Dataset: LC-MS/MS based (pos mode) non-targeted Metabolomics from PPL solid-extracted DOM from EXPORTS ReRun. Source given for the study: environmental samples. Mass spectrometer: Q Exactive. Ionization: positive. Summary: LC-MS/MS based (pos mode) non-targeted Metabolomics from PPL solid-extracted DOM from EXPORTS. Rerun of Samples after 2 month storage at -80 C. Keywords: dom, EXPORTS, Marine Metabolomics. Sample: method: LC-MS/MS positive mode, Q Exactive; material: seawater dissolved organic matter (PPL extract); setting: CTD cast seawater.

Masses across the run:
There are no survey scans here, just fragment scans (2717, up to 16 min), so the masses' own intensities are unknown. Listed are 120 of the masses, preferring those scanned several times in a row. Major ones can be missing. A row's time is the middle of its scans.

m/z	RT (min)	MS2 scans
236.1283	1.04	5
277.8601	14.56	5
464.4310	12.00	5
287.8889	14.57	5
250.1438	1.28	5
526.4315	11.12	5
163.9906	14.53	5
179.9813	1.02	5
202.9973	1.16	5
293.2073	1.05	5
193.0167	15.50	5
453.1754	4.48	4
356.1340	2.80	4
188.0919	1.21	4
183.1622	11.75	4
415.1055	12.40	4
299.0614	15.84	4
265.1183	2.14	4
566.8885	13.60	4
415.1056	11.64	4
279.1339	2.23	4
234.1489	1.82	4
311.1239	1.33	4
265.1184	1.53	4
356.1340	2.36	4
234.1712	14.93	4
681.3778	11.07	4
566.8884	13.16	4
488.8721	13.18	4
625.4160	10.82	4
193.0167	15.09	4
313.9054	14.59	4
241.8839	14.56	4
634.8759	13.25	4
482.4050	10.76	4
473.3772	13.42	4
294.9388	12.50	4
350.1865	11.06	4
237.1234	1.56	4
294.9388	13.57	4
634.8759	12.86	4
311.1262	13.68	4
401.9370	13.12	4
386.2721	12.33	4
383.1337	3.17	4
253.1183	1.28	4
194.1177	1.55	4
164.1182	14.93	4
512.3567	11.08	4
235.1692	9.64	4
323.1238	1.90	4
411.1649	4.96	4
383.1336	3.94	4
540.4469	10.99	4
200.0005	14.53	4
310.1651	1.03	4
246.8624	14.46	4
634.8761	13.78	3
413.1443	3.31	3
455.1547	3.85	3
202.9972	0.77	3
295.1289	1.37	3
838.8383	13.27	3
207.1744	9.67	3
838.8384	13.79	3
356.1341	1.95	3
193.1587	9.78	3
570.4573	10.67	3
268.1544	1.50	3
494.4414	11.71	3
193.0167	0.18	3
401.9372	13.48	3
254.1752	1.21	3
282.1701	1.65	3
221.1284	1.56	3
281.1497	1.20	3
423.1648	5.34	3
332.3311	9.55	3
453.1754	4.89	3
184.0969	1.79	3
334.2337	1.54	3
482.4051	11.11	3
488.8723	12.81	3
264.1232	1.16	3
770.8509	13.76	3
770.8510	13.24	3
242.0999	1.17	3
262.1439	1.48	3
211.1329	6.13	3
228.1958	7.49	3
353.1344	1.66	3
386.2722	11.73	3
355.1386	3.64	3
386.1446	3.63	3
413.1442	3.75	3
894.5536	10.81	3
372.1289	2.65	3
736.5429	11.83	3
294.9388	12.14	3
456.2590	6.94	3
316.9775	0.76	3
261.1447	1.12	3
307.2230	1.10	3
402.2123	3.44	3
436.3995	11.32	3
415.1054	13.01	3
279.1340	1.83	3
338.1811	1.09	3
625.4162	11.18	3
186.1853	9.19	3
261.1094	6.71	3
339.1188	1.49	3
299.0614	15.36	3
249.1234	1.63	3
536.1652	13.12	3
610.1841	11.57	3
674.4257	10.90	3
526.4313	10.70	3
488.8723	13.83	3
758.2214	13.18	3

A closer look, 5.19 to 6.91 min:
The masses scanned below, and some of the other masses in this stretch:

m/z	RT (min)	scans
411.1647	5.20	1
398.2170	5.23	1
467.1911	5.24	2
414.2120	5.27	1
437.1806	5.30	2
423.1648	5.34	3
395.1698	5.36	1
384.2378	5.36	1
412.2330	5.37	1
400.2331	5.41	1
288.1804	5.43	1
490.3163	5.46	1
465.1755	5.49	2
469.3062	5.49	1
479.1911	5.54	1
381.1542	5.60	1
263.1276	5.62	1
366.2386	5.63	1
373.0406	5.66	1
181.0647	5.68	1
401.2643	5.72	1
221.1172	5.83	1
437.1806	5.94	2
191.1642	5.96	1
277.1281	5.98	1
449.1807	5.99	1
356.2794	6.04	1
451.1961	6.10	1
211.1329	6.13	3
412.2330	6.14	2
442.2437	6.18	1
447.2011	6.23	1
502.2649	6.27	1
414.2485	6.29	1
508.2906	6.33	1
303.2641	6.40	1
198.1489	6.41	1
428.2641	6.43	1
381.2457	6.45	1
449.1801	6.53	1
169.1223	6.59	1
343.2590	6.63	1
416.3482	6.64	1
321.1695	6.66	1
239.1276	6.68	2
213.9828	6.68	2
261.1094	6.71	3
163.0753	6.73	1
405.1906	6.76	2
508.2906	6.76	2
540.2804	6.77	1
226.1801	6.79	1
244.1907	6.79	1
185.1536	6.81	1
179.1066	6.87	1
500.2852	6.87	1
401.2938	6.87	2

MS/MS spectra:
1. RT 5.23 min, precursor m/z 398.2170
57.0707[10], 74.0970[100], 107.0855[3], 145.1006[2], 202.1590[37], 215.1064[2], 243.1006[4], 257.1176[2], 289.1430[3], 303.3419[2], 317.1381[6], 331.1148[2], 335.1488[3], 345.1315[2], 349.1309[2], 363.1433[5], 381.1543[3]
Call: Ion formula probably C20H32NO7+. This ion alone may not settle the call.
Peaks: 202.1590 C14H20N+ | 74.0970 C4H12N+ | 57.0707 C4H9+

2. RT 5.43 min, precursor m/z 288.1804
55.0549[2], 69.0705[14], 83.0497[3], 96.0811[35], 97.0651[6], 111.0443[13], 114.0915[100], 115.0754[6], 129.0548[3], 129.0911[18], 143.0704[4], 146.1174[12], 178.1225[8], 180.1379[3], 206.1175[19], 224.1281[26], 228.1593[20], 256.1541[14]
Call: Ion C14H26NO5+, likely [M+H]+ of C14H25NO5; structure open. Likely class: Fatty Acyls.
Structure candidates for C14H25NO5 [M+H]+, most likely first: COC(=O)CCCCCNC(=O)CCCCCC(=O)O (in silico): 0.10 | COC(=O)CCCCCNC(=O)CCCCC(=O)OC (in silico): 0.05 | other: 0.85
Peaks: 228.1593 C12H22NO3+ (C2H4O2 lost) | 224.1281 C12H18NO3+ | 206.1175 C12H16NO2+ | 178.1225 C11H16NO+ | 146.1174 C7H16NO2+ | 129.0911 C7H13O2+ | 115.0754 C6H11O2+ | 114.0915 C6H12NO+ | 111.0443 C6H7O2+ | 97.0651 C6H9O+ | 96.0811 C6H10N+ | 69.0705 C5H9+

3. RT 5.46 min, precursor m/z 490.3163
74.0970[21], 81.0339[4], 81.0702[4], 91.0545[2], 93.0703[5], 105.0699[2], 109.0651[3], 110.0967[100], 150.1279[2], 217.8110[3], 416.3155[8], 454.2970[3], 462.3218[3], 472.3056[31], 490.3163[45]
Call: Composition C28H44NO6+; not identified further.
Structure candidates for C28H43NO6 [M+H]+, most likely first: Borrelidin, CC1CC(C)CC(C)C(O)C(C#N)=CC=CCC(C2CCCC2C(=O)O)OC(=O)CC(O)C(C)C1: 0.14 | other: 0.86
Peaks: 490.3163 C28H44NO6+ (precursor) | 110.0967 C7H12N+ | 93.0703 C7H9+ | 74.0970 C4H12N+

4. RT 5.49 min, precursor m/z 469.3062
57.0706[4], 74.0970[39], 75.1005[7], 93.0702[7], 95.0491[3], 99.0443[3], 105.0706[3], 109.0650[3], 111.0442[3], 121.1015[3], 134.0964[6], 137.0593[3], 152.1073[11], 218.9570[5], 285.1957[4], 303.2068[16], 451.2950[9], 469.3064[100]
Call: Ion formula probably C28H41N2O4+.
Peaks: 469.3064 C28H41N2O4+ (precursor) | 303.2068 C18H27N2O2+ | 152.1073 C9H14NO+ | 137.0593 C8H9O2+ | 134.0964 C9H12N+ | 121.1015 C9H13+ | 111.0442 C6H7O2+ | 109.0650 C7H9O+ | 105.0706 C8H9+ | 99.0443 C5H7O2+ | 95.0491 C6H7O+ | 93.0702 C7H9+ | 74.0970 C4H12N+ | 57.0706 C4H9+

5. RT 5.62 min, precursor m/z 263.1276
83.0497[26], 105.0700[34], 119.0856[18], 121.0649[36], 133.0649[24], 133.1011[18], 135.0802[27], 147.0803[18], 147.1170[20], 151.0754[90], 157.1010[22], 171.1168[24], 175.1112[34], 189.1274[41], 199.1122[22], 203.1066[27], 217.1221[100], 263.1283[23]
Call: Composition C15H19O4+; not identified further.
Peaks: 263.1283 C15H19O4+ (precursor) | 217.1221 C14H17O2+ (CH2O2 lost) | 203.1066 C13H15O2+ (C2H4O2 lost) | 199.1122 C14H15O+ (CH2O2 + H2O lost) | 189.1274 C13H17O+ (C2H2O3 lost) | 171.1168 C13H15+ (C2H4O4 lost) | 157.1010 C12H13+ | 151.0754 C9H11O2+ | 147.1170 C11H15+ | 147.0803 C10H11O+ | 135.0802 C9H11O+ | 133.1011 C10H13+ | 133.0649 C9H9O+ | 121.0649 C8H9O+ | 119.0856 C9H11+ | 105.0700 C8H9+ | 83.0497 C5H7O+

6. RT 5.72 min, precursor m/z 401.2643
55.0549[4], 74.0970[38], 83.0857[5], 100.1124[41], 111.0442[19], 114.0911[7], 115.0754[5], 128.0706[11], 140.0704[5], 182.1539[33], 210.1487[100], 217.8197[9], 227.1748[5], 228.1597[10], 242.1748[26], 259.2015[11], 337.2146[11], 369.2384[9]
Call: Ion C20H37N2O6+, likely [M+H]+ of C20H36N2O6; structure open.
Structure candidates for C20H36N2O6 [M+H]+, most likely first: COC(=O)CCCCC(=O)NCCCCCCNC(=O)CCCCC(=O)OC: 0.24 | O=C(O)CCCCCC(=O)NCCCCCCNC(=O)CCCCCC(=O)O: 0.03 | other: 0.73
Peaks: 259.2015 C13H27N2O3+ | 228.1597 C12H22NO3+ | 210.1487 C12H20NO2+ | 182.1539 C11H20NO+ | 140.0704 C7H10NO2+ | 128.0706 C6H10NO2+ | 115.0754 C6H11O2+ | 114.0911 C6H12NO+ | 111.0442 C6H7O2+ | 100.1124 C6H14N+ | 83.0857 C6H11+ | 74.0970 C4H12N+ | 55.0549 C4H7+

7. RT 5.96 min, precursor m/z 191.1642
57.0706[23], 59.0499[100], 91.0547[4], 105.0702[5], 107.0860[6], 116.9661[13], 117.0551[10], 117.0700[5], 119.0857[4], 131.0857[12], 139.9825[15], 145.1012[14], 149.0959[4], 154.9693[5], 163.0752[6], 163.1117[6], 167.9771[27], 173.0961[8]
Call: Ion C10H23O3+, likely [M+H]+ of C10H22O3; structure open. Likely class: Organooxygen compounds.
Peaks: 107.0860 C8H11+ | 59.0499 C3H7O+ | 57.0706 C4H9+

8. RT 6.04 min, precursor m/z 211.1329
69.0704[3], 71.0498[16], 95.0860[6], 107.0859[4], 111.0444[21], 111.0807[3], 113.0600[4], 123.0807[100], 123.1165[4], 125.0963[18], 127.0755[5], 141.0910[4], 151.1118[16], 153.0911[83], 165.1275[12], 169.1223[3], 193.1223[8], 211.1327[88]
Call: Composition C12H19O3+; not identified further.
Peaks: 211.1327 C12H19O3+ (precursor) | 193.1223 C12H17O2+ (H2O lost) | 165.1275 C11H17O+ (CH2O2 lost) | 153.0911 C9H13O2+ (C3H6O lost) | 151.1118 C10H15O+ (C2H4O2 lost) | 141.0910 C8H13O2+ (C4H6O lost) | 127.0755 C7H11O2+ (C5H8O lost) | 125.0963 C8H13O+ (C4H6O2 lost) | 123.0807 C8H11O+ (C4H8O2 lost) | 113.0600 C6H9O2+ (C6H10O lost) | 111.0444 C6H7O2+ | 107.0859 C8H11+ | 95.0860 C7H11+ | 71.0498 C4H7O+

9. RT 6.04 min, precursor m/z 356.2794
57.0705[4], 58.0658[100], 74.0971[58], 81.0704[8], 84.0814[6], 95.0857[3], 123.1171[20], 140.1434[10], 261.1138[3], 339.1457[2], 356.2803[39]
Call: Ion C20H38NO4+, likely [M+H]+ of C20H37NO4; structure open. Likely class: Fatty Acyls.
Structure candidates for C20H37NO4 [M+H]+, most likely first: COC(=O)CCCCCCCCC(=O)OC1CC(C)(C)NC(C)(C)C1 (in silico): 0.11 | CCC(C)(CC(C)(C)C(=O)OC)C(=O)OC1CC(C)(C)NC(C)(C)C1: 0.03 | other: 0.86
Peaks: 356.2803 C20H38NO4+ (precursor) | 140.1434 C9H18N+ | 123.1171 C9H15+ | 84.0814 C5H10N+ | 81.0704 C6H9+ | 74.0971 C4H12N+ | 58.0658 C3H8N+ | 57.0705 C4H9+

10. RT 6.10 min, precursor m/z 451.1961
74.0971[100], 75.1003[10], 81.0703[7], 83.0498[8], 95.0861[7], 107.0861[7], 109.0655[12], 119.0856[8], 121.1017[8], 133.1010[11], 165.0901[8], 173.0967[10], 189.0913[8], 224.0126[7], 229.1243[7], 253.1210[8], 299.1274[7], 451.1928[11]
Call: Ion formula probably C23H31O9+. This spectrum alone may not be enough to confirm it. Some main peaks are unassigned, so the spectrum may be mixed.

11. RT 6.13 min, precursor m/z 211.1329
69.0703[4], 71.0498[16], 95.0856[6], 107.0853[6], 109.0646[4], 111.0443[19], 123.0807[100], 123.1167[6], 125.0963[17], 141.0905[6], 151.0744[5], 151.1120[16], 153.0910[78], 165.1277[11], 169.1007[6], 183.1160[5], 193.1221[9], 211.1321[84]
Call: Composition C12H19O3+; not identified further.
Peaks: 211.1321 C12H19O3+ (precursor) | 193.1221 C12H17O2+ (H2O lost) | 165.1277 C11H17O+ (CH2O2 lost) | 153.0910 C9H13O2+ (C3H6O lost) | 151.1120 C10H15O+ (C2H4O2 lost) | 141.0905 C8H13O2+ (C4H6O lost) | 125.0963 C8H13O+ (C4H6O2 lost) | 123.1167 C9H15+ (C3H4O3 lost) | 123.0807 C8H11O+ (C4H8O2 lost) | 111.0443 C6H7O2+ | 109.0646 C7H9O+ | 107.0853 C8H11+ | 95.0856 C7H11+ | 71.0498 C4H7O+ | 69.0703 C5H9+

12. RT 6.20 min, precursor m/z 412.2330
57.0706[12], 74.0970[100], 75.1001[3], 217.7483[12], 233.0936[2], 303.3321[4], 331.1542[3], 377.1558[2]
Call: Small ions: 74.0970 C4H12N+. Ranked ion formulas (unconfirmed): C21H34NO7+, score 0.42.

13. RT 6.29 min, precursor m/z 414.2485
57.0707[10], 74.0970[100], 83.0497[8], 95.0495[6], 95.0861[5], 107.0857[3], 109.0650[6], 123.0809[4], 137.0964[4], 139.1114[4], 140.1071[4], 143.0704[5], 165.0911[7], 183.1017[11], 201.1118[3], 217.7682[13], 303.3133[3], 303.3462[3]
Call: Composition C21H36NO7+; not identified further.
Peaks: 183.1017 C10H15O3+ | 165.0911 C10H13O2+ | 143.0704 C7H11O3+ | 137.0964 C9H13O+ | 123.0809 C8H11O+ | 109.0650 C7H9O+ | 95.0861 C7H11+ | 95.0495 C6H7O+ | 83.0497 C5H7O+ | 74.0970 C4H12N+ | 57.0707 C4H9+

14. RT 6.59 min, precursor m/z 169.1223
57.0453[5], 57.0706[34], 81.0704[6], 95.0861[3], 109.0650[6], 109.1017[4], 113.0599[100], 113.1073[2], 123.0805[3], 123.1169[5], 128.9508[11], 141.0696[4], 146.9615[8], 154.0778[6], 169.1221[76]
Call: Ion C10H17O2+, likely [M+H]+ of C10H16O2; structure open.
Peaks: 169.1221 C10H17O2+ (precursor) | 123.1169 C9H15+ (CH2O2 lost) | 113.0599 C6H9O2+ (C4H8 lost) | 109.0650 C7H9O+ (C3H8O lost) | 81.0704 C6H9+ (C4H8O2 lost) | 57.0706 C4H9+

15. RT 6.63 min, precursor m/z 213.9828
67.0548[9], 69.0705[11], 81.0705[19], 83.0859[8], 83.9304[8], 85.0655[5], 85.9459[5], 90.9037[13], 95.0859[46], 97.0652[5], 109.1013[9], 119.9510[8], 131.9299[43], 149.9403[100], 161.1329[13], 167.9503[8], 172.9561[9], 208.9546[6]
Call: Probably not a sample metabolite as such: iron adduct ion, FeC6H9N3Cl+.

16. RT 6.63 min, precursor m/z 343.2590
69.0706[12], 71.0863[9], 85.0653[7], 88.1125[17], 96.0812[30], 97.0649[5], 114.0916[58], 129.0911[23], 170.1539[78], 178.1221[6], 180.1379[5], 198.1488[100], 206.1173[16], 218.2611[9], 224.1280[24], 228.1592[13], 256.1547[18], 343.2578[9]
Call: Ion C18H35N2O4+, likely [M+H]+ of C18H34N2O4; structure open.
Structure candidates for C18H34N2O4 [M+H]+, most likely first: CCCCCNC(=O)CCCCC(=O)NCCCCCC(=O)OC (in silico): 0.18 | other: 0.82
Peaks: 343.2578 C18H35N2O4+ (precursor) | 256.1547 C13H22NO4+ (C5H13N lost) | 228.1592 C12H22NO3+ | 198.1488 C11H20NO2+ | 180.1379 C11H18NO+ | 170.1539 C10H20NO+ | 129.0911 C7H13O2+ | 114.0916 C6H12NO+ | 97.0649 C6H9O+ | 96.0812 C6H10N+ | 88.1125 C5H14N+ | 85.0653 C5H9O+ | 71.0863 C5H11+ | 69.0706 C5H9+

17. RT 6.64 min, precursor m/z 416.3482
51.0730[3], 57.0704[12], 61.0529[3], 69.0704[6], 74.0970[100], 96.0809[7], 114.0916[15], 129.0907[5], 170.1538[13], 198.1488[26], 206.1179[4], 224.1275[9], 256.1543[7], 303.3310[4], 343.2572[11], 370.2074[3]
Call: Small ions: 114.0916 C6H12NO+, 96.0809 C6H10N+, 74.0970 C4H12N+, 69.0704 C5H9+, 57.0704 C4H9+. Ranked ion formulas (unconfirmed): C22H46N3O4+, score 0.41.

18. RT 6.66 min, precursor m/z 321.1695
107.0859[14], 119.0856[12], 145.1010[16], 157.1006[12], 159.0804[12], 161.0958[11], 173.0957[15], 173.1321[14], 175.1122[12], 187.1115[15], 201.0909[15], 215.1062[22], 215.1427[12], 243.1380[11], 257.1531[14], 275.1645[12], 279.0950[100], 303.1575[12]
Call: Ion C18H25O5+, likely [M+H]+ of C18H24O5; structure open.
Peaks: 275.1645 C17H23O3+ (CH2O2 lost) | 243.1380 C16H19O2+ (C2H6O3 lost) | 215.1427 C15H19O+ | 201.0909 C13H13O2+ | 187.1115 C13H15O+ | 175.1122 C12H15O+ | 173.1321 C13H17+ | 173.0957 C12H13O+ | 161.0958 C11H13O+ | 159.0804 C11H11O+ | 145.1010 C11H13+ | 119.0856 C9H11+ | 107.0859 C8H11+

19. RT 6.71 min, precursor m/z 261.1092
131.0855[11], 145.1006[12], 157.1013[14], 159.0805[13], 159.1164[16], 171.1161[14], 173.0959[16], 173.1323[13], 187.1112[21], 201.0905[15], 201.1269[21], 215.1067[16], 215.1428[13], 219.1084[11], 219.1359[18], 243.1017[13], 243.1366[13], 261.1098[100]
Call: Ion formula probably C13H18NaO4+. A better scan would help confirm this.

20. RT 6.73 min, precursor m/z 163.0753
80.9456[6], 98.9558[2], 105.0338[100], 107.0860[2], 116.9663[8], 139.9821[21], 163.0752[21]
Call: Composition C10H11O2+; not identified further. Possibly formed in the source.
Peaks: 163.0752 C10H11O2+ (precursor) | 105.0338 C7H5O+ (C3H6O lost)

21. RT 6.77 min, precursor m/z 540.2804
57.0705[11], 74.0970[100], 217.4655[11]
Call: Ion formula probably C27H42NO10+.
Peaks: 74.0970 C4H12N+ | 57.0705 C4H9+

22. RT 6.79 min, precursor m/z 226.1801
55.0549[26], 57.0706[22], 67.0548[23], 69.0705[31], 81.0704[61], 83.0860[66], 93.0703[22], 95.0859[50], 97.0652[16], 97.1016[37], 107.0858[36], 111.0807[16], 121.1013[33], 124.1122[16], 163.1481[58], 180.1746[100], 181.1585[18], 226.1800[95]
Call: Composition C13H24NO2+; not identified further.
Structure candidates, most likely first: 13-amino-13-oxotridecanoic acid, NC(=O)CCCCCCCCCCCC(=O)O as [M+H-H2O]+ (in silico): 0.09 | azacyclotetradecane-2,14-dione, O=C1CCCCCCCCCCCC(=O)N1 as [M+H]+: 0.03 | 12-(methylamino)-12-oxododecanoic acid, CNC(=O)CCCCCCCCCCC(=O)O as [M+H-H2O]+: 0.03 | other: 0.85
Peaks: 226.1800 C13H24NO2+ (precursor) | 181.1585 C12H21O+ (CH3NO lost) | 180.1746 C12H22N+ (CH2O2 lost) | 163.1481 C12H19+ (CH5NO2 lost) | 124.1122 C8H14N+ | 121.1013 C9H13+ | 111.0807 C7H11O+ | 107.0858 C8H11+ | 97.1016 C7H13+ | 97.0652 C6H9O+ | 95.0859 C7H11+ | 93.0703 C7H9+ | 83.0860 C6H11+ | 81.0704 C6H9+ | 69.0705 C5H9+ | 67.0548 C5H7+ | 57.0706 C4H9+ | 55.0549 C4H7+

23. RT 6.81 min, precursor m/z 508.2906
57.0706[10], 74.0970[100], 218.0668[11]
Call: Ion formula probably C27H42NO8+. A better scan would help confirm this.
Peaks: 218.0668 C8H12NO6+ | 74.0970 C4H12N+ | 57.0706 C4H9+

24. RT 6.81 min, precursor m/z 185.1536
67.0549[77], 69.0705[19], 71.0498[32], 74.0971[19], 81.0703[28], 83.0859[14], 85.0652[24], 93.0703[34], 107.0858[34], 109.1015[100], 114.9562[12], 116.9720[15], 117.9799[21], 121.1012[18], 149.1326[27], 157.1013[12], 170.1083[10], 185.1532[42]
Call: Ion C11H21O2+, likely [M+H]+ of C11H20O2; structure open.
Peaks: 185.1532 C11H21O2+ (precursor) | 149.1326 C11H17+ (2 H2O lost) | 121.1012 C9H13+ | 109.1015 C8H13+ (C3H8O2 lost) | 107.0858 C8H11+ | 93.0703 C7H9+ | 85.0652 C5H9O+ | 83.0859 C6H11+ | 81.0703 C6H9+ | 71.0498 C4H7O+ | 69.0705 C5H9+ | 67.0549 C5H7+

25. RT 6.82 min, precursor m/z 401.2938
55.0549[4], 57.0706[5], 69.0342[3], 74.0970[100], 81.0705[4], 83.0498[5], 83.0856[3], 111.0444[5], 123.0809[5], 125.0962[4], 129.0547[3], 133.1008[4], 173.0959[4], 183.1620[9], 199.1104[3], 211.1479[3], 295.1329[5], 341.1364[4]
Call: Small ions: 111.0444 C6H7O2+, 74.0970 C4H12N+.

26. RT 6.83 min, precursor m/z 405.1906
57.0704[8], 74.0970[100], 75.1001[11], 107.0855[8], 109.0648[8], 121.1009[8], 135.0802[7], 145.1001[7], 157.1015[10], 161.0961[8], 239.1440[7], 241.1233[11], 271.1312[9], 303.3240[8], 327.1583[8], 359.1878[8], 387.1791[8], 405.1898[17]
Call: Ion C22H29O7+, likely [M+H]+ of C22H28O7; structure open. Some main peaks are unassigned, so the spectrum may be mixed.

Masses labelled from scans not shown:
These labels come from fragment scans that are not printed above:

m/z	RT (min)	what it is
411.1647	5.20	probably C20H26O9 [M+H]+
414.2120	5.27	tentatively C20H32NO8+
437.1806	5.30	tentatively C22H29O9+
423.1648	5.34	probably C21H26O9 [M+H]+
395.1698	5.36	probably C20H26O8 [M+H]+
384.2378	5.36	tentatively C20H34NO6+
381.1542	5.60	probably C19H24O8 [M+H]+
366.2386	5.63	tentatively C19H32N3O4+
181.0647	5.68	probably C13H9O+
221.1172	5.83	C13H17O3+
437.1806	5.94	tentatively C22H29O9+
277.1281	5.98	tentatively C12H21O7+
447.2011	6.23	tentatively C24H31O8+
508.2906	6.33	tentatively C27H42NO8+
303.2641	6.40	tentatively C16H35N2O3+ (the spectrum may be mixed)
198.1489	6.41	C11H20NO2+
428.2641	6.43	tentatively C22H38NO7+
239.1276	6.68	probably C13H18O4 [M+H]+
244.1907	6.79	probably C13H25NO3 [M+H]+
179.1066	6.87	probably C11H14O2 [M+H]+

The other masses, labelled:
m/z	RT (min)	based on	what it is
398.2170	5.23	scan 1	tentatively C20H32NO7+
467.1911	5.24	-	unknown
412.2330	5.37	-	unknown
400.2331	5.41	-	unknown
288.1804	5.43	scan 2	probably C14H25NO5 [M+H]+
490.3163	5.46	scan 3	C28H44NO6+
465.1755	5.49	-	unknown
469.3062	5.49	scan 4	tentatively C28H41N2O4+
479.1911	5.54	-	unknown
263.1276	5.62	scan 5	C15H19O4+
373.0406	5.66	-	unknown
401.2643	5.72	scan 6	probably C20H36N2O6 [M+H]+
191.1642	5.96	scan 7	probably C10H22O3 [M+H]+
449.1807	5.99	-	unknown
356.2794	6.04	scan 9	probably C20H37NO4 [M+H]+
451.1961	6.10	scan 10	tentatively C23H31O9+ (the spectrum may be mixed)
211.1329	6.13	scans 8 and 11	C12H19O3+
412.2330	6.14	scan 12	unknown
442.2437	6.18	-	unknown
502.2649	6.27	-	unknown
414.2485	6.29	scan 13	C21H36NO7+
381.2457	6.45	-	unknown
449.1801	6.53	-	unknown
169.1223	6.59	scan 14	probably C10H16O2 [M+H]+
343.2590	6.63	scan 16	probably C18H34N2O4 [M+H]+
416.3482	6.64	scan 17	unknown
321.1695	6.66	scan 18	probably C18H24O5 [M+H]+
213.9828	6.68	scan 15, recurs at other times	probably an iron adduct ion (perhaps background, or a peak's tail)
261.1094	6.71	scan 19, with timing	probably [M+Na]+ of the molecule that gives 239.1276 (C13H18O4)
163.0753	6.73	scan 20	C10H11O2+
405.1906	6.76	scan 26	probably C22H28O7 [M+H]+ (the spectrum may be mixed)
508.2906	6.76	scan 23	tentatively C27H42NO8+
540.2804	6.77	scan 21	tentatively C27H42NO10+
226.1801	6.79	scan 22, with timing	probably [M+H-H2O]+ of the molecule that gives 244.1907 (C13H25NO3)
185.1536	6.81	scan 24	probably C11H20O2 [M+H]+
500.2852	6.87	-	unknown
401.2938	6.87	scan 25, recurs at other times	unknown (perhaps background, or a peak's tail)

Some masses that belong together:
- At 6.68 min, 2 masses probably come from one molecule, C13H18O4: 239.1276 [M+H]+ and 261.1094 [M+Na]+.
- At 6.79 min, 2 masses probably come from one molecule, C13H25NO3: 244.1907 [M+H]+ and 226.1801 [M+H-H2O]+.